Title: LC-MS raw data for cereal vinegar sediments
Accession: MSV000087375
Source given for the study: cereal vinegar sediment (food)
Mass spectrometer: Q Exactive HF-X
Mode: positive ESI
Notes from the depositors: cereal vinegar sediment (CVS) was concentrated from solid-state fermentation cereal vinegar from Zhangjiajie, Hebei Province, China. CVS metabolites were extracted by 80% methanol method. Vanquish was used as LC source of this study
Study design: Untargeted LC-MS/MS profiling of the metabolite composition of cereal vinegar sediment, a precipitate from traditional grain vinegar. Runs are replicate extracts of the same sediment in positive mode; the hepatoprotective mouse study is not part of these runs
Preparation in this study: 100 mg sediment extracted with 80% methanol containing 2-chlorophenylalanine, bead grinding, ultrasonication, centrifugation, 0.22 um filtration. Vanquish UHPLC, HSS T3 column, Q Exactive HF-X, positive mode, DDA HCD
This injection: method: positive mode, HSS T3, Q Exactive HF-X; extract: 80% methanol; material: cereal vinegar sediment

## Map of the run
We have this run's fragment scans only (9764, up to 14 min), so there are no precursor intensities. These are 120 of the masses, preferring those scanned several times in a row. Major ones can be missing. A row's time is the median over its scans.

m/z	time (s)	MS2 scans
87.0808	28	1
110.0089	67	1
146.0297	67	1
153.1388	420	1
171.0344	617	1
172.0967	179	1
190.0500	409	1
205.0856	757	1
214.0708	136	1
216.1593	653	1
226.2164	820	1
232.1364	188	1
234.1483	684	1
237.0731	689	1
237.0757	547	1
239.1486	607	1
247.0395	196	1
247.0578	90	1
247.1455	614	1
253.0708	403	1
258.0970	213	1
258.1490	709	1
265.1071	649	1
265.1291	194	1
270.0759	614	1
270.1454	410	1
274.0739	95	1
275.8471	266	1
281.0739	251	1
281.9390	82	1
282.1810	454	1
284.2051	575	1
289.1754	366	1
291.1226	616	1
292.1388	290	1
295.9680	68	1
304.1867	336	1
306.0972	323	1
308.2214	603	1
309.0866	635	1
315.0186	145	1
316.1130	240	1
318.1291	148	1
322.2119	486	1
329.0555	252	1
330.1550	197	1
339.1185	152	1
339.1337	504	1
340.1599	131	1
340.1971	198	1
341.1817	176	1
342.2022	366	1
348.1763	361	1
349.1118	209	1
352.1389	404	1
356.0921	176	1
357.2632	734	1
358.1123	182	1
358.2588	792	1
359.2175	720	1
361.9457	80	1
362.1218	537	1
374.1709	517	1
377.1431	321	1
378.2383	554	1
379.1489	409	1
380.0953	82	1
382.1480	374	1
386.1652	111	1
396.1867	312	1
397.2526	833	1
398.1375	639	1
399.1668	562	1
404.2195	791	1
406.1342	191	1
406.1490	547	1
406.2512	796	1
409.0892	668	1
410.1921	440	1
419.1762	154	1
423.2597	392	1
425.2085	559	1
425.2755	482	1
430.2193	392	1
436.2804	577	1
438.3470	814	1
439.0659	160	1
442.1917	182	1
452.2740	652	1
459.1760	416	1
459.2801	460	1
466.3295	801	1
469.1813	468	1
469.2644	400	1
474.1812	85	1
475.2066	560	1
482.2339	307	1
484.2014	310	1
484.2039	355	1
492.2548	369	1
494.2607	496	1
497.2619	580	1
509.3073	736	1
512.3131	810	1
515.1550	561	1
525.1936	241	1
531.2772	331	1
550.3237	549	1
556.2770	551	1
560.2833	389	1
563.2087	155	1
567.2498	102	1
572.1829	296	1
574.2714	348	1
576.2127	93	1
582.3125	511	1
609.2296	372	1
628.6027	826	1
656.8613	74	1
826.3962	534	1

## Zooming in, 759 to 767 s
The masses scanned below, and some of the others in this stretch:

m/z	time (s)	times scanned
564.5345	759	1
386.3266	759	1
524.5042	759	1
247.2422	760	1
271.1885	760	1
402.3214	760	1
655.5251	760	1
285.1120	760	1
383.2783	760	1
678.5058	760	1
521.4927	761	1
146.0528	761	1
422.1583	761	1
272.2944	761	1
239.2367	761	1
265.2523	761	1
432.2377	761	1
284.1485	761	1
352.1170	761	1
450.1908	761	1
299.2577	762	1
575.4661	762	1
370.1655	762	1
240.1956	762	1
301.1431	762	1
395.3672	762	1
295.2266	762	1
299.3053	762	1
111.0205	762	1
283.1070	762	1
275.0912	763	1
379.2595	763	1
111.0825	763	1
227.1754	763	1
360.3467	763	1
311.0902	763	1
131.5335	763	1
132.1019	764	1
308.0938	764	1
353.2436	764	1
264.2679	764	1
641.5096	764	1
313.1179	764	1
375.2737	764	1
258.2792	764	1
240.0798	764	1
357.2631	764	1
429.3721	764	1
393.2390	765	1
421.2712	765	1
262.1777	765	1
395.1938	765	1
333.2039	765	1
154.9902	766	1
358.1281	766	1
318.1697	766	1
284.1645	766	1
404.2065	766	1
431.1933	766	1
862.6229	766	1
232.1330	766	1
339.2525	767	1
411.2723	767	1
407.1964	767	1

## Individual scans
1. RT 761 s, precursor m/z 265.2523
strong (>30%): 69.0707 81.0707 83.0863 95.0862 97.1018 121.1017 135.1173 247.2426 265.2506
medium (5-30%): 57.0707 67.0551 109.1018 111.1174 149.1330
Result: Fragments: 95.0862 C7H11+, 83.0863 C6H11+, 81.0707 C6H9+. C18H34O2, seen as [M+H-H2O]+: FA 18:1. Belongs to fatty acid.

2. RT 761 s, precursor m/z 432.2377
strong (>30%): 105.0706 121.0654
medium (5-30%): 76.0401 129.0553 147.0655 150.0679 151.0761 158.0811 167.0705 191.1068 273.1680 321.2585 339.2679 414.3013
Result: Ion formula probably C24H34NO6+. A better scan would help confirm this.

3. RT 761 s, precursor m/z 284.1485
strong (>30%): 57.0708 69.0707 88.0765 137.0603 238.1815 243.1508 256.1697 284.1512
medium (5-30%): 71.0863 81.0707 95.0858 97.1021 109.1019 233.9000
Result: Peaks explained: 137.0603 C8H9O2+, 88.0765 C4H10NO+, 57.0708 C4H9+. Ion formula probably C14H22NO5+.

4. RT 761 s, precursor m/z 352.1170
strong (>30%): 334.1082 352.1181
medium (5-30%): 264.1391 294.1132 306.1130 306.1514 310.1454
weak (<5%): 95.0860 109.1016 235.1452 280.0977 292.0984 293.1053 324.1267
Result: Assigned product ions: 334.1082 C20H16NO4+, 306.1130 C19H16NO3+, 294.1132 C18H16NO3+. Ion formula probably C20H18NO5+.

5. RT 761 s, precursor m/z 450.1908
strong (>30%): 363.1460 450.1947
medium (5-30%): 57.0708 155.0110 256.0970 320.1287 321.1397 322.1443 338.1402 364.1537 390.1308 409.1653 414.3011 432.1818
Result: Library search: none. Formula: undetermined. Mass differences fit H2O to 432.1818.

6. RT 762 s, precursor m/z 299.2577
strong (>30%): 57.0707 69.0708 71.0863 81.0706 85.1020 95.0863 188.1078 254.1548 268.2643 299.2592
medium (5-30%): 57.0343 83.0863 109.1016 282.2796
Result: Peaks explained: 95.0863 C7H11+, 81.0706 C6H9+, 71.0863 C5H11+, 57.0707 C4H9+. The ion is C18H35O3+. Class: Glycerolipids.

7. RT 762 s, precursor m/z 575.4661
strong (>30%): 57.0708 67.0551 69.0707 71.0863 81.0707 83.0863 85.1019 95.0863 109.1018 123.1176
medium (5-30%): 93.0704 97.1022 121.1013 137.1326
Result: Fragment formulas: 109.1018 C8H13+, 95.0863 C7H11+, 81.0707 C6H9+, 71.0863 C5H11+, 67.0551 C5H7+, 57.0708 C4H9+. Ion formula probably C36H63O5+.

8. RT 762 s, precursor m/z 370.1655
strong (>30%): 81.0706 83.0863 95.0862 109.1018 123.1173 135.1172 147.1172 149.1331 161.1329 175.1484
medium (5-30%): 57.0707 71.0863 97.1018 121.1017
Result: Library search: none. Tentative formulas, best first: C21H24NO5+ 0.49. Fragments with one fitting formula: 161.1329 C12H17+, 147.1172 C11H15+, 135.1172 C10H15+, 109.1018 C8H13+, 95.0862 C7H11+.

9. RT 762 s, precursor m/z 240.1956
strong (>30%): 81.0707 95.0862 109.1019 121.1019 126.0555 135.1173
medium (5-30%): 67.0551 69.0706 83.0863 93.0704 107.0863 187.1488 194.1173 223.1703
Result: Assigned ions: 121.1019 C9H13+, 109.1019 C8H13+, 95.0862 C7H11+, 81.0707 C6H9+. The ion is C14H26NO2+.

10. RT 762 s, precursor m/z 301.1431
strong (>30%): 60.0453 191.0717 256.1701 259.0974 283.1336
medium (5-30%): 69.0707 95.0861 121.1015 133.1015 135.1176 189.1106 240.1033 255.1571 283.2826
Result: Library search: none. Formula: undetermined. Mass differences fit H2O to 283.1336, C3H6 to 259.0974. Fragments with one fitting formula: 135.1176 C10H15+, 133.1015 C10H13+, 121.1015 C9H13+, 95.0861 C7H11+, 69.0707 C5H9+.

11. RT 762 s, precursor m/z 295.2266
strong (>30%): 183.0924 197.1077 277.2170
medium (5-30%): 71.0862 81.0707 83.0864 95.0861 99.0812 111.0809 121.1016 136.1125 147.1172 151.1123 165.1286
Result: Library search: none. Formula: undetermined. Mass differences fit H2O to 277.2170. Fragments with one fitting formula: 151.1123 C10H15O+, 111.0809 C7H11O+, 95.0861 C7H11+, 81.0707 C6H9+, 71.0862 C5H11+.

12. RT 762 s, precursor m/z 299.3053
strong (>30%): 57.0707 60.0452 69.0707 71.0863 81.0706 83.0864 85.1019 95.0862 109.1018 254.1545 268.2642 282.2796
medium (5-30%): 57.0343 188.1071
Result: Fragments: 268.2642 C17H34NO+, 95.0862 C7H11+, 71.0863 C5H11+, 57.0707 C4H9+. Ion C18H39N2O+, likely [M+H]+ of C18H38N2O; structure open.

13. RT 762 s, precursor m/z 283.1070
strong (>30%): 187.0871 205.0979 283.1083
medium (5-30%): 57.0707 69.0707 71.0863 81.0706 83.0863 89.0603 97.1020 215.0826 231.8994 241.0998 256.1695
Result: Ion formula probably C16H15N2O3+. The call may need more than this one scan.

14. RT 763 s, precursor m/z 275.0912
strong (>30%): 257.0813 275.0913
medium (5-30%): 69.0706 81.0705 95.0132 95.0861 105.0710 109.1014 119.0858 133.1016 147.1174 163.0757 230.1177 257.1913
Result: Fragment formulas: 257.0813 C15H13O4+, 163.0757 C10H11O2+, 105.0710 C8H9+, 95.0132 C5H3O2+. Ion formula probably C15H15O5+.

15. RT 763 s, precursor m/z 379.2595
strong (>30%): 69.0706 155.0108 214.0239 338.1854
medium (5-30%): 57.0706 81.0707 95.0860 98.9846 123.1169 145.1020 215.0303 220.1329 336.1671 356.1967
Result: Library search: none. Formula: undetermined. Fragments with one fitting formula: 145.1020 C11H13+, 123.1169 C9H15+, 95.0860 C7H11+, 81.0707 C6H9+, 69.0706 C5H9+.

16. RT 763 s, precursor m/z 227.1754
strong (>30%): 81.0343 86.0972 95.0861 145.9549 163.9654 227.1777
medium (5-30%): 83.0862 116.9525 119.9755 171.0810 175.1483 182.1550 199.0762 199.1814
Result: Ion formula probably C12H23N2O2+. Class: Carboxylic acids and derivatives.
Chance of each structure for C12H22N2O2 [M+H]+: Cyclo-(Leu-Ile), CCC(C)C1N=C(O)C(CC(C)C)N=C1O (0.13); Cyclo(L-leucyl-leucyl), CC(C)CC1NC(=O)C(CC(C)C)NC1=O (0.09); other (0.78)

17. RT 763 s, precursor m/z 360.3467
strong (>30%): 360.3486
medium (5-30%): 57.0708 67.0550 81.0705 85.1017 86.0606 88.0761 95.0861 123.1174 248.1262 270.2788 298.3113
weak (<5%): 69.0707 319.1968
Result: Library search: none. Formula: undetermined. Fragments with one fitting formula: 95.0861 C7H11+, 88.0761 C4H10NO+, 86.0606 C4H8NO+, 85.1017 C6H13+, 81.0705 C6H9+.

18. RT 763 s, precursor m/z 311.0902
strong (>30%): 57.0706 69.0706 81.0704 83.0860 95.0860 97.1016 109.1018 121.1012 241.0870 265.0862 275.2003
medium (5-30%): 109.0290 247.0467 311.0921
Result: Peaks explained: 265.0862 C17H13O3+, 241.0870 C15H13O3+, 81.0704 C6H9+. Ion formula probably C18H15O5+.

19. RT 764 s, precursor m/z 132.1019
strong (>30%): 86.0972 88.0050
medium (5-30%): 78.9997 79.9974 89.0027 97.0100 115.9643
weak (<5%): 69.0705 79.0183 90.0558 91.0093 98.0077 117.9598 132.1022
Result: Ion C6H14NO2+, likely [M+H]+ of C6H13NO2; structure open. Class: Carboxylic acids and derivatives.
Chance of each structure for C6H13NO2 [M+H]+: Leucine, CC(C)CC(N)C(=O)O (0.13); Isoleucine, CCC(C)C(N)C(=O)O (0.06); Norleucine, CCCCC(N)C(=O)O (0.04); other (0.77)

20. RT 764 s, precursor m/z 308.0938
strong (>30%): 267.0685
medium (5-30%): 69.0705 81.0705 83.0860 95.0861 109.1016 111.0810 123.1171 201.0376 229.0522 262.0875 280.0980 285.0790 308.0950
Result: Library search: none. Formula: undetermined. Fragments with one fitting formula: 111.0810 C7H11O+, 109.1016 C8H13+, 95.0861 C7H11+, 81.0705 C6H9+, 69.0705 C5H9+.

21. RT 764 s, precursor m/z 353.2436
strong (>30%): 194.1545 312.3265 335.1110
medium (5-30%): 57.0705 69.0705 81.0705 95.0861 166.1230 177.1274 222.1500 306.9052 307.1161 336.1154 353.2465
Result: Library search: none. Formula: undetermined. Fragments with one fitting formula: 95.0861 C7H11+, 81.0705 C6H9+, 69.0705 C5H9+, 57.0705 C4H9+.

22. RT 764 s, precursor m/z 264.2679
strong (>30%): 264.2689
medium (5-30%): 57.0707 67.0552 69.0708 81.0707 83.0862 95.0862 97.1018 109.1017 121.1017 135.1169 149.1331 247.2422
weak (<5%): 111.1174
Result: Peaks explained: 97.1018 C7H13+, 95.0862 C7H11+, 81.0707 C6H9+. A weak lead: FA 18:1 amide, C18H35NO, [M+H-H2O]+.

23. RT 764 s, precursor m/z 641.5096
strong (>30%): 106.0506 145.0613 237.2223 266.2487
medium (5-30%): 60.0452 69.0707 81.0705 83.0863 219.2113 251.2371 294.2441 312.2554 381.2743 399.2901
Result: Fragment formulas: 266.2487 C17H32NO+, 237.2223 C16H29O+, 145.0613 C5H9N2O3+, 106.0506 C3H8NO3+. Ion C36H69N2O7+, likely [M+H]+ of C36H68N2O7; structure open. Class: Carboxylic acids and derivatives.
Chance of each structure for C36H68N2O7 [M+H]+: CC(C)CCCCCCCCCCCC(=O)OC(CCCCCCCCCCC(C)C)CC(=O)NCC(=O)NC(CO)C(=O)O (0.10); Topostin D (D640), CCCCCCCCCCCCCC(CC(=O)NCC(=O)NC(CO)C(=O)O)OC(=O)CCCCCCCCCCCC(C)C (0.08); other (0.82)

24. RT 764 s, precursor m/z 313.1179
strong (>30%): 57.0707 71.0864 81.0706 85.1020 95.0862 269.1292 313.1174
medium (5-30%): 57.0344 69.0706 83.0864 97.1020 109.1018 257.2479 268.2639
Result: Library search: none. Tentative formulas, best first: C17H17N2O4+ 0.75. If right, neutral C17H16N2O4, [M+H]+. If C17H17N2O4+: fragments: 269.1292 C16H17N2O2+, 57.0707 C4H9+. Mass differences fit CO2 to 269.1292.

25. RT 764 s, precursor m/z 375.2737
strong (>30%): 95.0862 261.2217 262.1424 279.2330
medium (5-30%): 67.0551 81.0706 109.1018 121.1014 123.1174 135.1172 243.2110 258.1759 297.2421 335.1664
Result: Fragment formulas: 279.2330 C18H31O2+, 261.2217 C18H29O+. Ion C20H39O6+, likely [M+H]+ of C20H38O6; structure open.

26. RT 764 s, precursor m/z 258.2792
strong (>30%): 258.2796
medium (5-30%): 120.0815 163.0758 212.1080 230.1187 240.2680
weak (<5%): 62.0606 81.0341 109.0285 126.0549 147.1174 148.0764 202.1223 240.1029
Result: Ion formula probably C16H36NO+.

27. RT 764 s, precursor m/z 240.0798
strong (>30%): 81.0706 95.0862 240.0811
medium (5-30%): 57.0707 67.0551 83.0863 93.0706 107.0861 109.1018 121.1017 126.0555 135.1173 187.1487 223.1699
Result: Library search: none. Tentative formulas, best first: C10H14N3O2S+ 0.62. If right, neutral C10H13N3O2S, [M+H]+. If C10H14N3O2S+: fragment formulas: 121.1017 C9H13+, 109.1018 C8H13+, 95.0862 C7H11+, 81.0706 C6H9+.

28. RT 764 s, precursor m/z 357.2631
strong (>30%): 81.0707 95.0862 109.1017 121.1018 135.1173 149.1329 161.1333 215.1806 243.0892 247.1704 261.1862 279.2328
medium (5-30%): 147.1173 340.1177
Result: Peaks explained: 279.2328 C18H31O2+, 149.1329 C11H17+, 95.0862 C7H11+. Ion C20H37O5+, likely [M+H]+ of C20H36O5; structure open.

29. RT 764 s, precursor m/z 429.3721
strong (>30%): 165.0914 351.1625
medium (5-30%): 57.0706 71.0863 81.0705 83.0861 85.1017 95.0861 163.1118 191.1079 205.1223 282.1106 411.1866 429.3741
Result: Peaks explained: 165.0914 C10H13O2+, 163.1118 C11H15O+, 57.0706 C4H9+. The ion is C29H49O2+.

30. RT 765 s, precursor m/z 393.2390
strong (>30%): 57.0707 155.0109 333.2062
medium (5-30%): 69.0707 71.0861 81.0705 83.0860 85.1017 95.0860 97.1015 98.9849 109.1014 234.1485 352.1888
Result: Assigned ions: 155.0109 C3H8O5P+, 95.0860 C7H11+, 71.0861 C5H11+, 57.0707 C4H9+. The ion is C19H38O6P+. Class: Glycerophospholipids.

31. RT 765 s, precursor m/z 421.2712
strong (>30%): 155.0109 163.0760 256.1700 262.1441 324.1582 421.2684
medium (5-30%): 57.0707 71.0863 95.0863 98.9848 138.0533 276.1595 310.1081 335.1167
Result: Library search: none. Formula: undetermined. Fragments with one fitting formula: 95.0863 C7H11+, 71.0863 C5H11+, 57.0707 C4H9+.

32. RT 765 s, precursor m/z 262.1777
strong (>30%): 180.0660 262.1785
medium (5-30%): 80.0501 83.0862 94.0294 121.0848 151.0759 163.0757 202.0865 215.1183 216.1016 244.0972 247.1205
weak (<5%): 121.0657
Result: The ion is C14H25NNaO2+. This ion alone may not settle the call.

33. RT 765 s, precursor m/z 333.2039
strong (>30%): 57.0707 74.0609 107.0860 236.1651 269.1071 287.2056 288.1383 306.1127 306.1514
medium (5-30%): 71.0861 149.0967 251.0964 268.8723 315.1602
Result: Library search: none. Formula: undetermined. Fragments with one fitting formula: 149.0967 C10H13O+, 107.0860 C8H11+, 74.0609 C3H8NO+, 71.0861 C5H11+, 57.0707 C4H9+.

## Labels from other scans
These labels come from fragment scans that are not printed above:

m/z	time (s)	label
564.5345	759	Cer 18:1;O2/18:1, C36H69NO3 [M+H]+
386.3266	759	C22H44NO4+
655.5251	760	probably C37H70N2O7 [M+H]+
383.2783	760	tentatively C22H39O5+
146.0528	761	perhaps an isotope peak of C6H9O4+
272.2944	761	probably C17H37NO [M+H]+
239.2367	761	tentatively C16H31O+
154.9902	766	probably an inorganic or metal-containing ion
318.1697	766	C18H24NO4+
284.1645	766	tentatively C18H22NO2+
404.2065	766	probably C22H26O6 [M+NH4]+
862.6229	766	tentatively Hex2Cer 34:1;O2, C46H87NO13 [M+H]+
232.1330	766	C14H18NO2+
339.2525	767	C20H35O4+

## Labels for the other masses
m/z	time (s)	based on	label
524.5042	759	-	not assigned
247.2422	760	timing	probably [M+H-2H2O]+ of the molecule that gives 265.2523 (putatively FA 18:1)
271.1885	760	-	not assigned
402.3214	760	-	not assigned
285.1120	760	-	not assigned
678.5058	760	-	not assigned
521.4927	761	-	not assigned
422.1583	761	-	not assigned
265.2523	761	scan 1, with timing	putatively FA 18:1, C18H34O2 [M+H-H2O]+, though it may just be [M+H-NH3]+ of the molecule that gives 264.2679 (tentatively FA 18:1 amide), usually a lab contaminant
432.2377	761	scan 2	tentatively C24H34NO6+
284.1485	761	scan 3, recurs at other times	tentatively C14H22NO5+ (perhaps background, or a peak's tail)
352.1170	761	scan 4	tentatively C20H18NO5+
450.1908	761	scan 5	not assigned
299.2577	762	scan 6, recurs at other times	C18H35O3+ (perhaps background, or a peak's tail)
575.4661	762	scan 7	tentatively C36H63O5+
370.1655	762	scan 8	not assigned
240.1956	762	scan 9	C14H26NO2+
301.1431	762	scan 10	not assigned
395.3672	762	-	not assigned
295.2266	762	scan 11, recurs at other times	not assigned (perhaps background, or a peak's tail)
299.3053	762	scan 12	probably C18H38N2O [M+H]+
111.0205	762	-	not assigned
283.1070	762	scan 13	tentatively C16H15N2O3+
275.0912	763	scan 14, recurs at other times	tentatively C15H15O5+ (perhaps background, or a peak's tail)
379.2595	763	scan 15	not assigned
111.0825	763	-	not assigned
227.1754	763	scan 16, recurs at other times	tentatively C12H23N2O2+ (perhaps background, or a peak's tail)
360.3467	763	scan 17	not assigned
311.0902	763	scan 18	tentatively C18H15O5+
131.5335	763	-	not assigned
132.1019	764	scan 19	probably C6H13NO2 [M+H]+
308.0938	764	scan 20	not assigned
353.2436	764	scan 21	not assigned
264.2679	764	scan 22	tentatively FA 18:1 amide, C18H35NO [M+H-H2O]+, usually a lab contaminant
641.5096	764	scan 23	probably C36H68N2O7 [M+H]+
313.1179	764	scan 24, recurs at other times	not assigned (perhaps background, or a peak's tail)
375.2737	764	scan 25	probably C20H38O6 [M+H]+
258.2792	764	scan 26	tentatively C16H36NO+
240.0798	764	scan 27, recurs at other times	not assigned (perhaps background, or a peak's tail)
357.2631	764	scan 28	probably C20H36O5 [M+H]+
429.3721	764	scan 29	C29H49O2+
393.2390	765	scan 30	C19H38O6P+
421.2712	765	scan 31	not assigned
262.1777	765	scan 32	probably C14H25NNaO2+
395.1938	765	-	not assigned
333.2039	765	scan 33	not assigned
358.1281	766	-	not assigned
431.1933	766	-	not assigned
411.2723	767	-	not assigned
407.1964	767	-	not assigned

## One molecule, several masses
- At 761 s, 2 masses probably come from one molecule, putatively FA 18:1 (C18H34O2): 265.2523 [M+H-H2O]+ and 247.2422 [M+H-2H2O]+.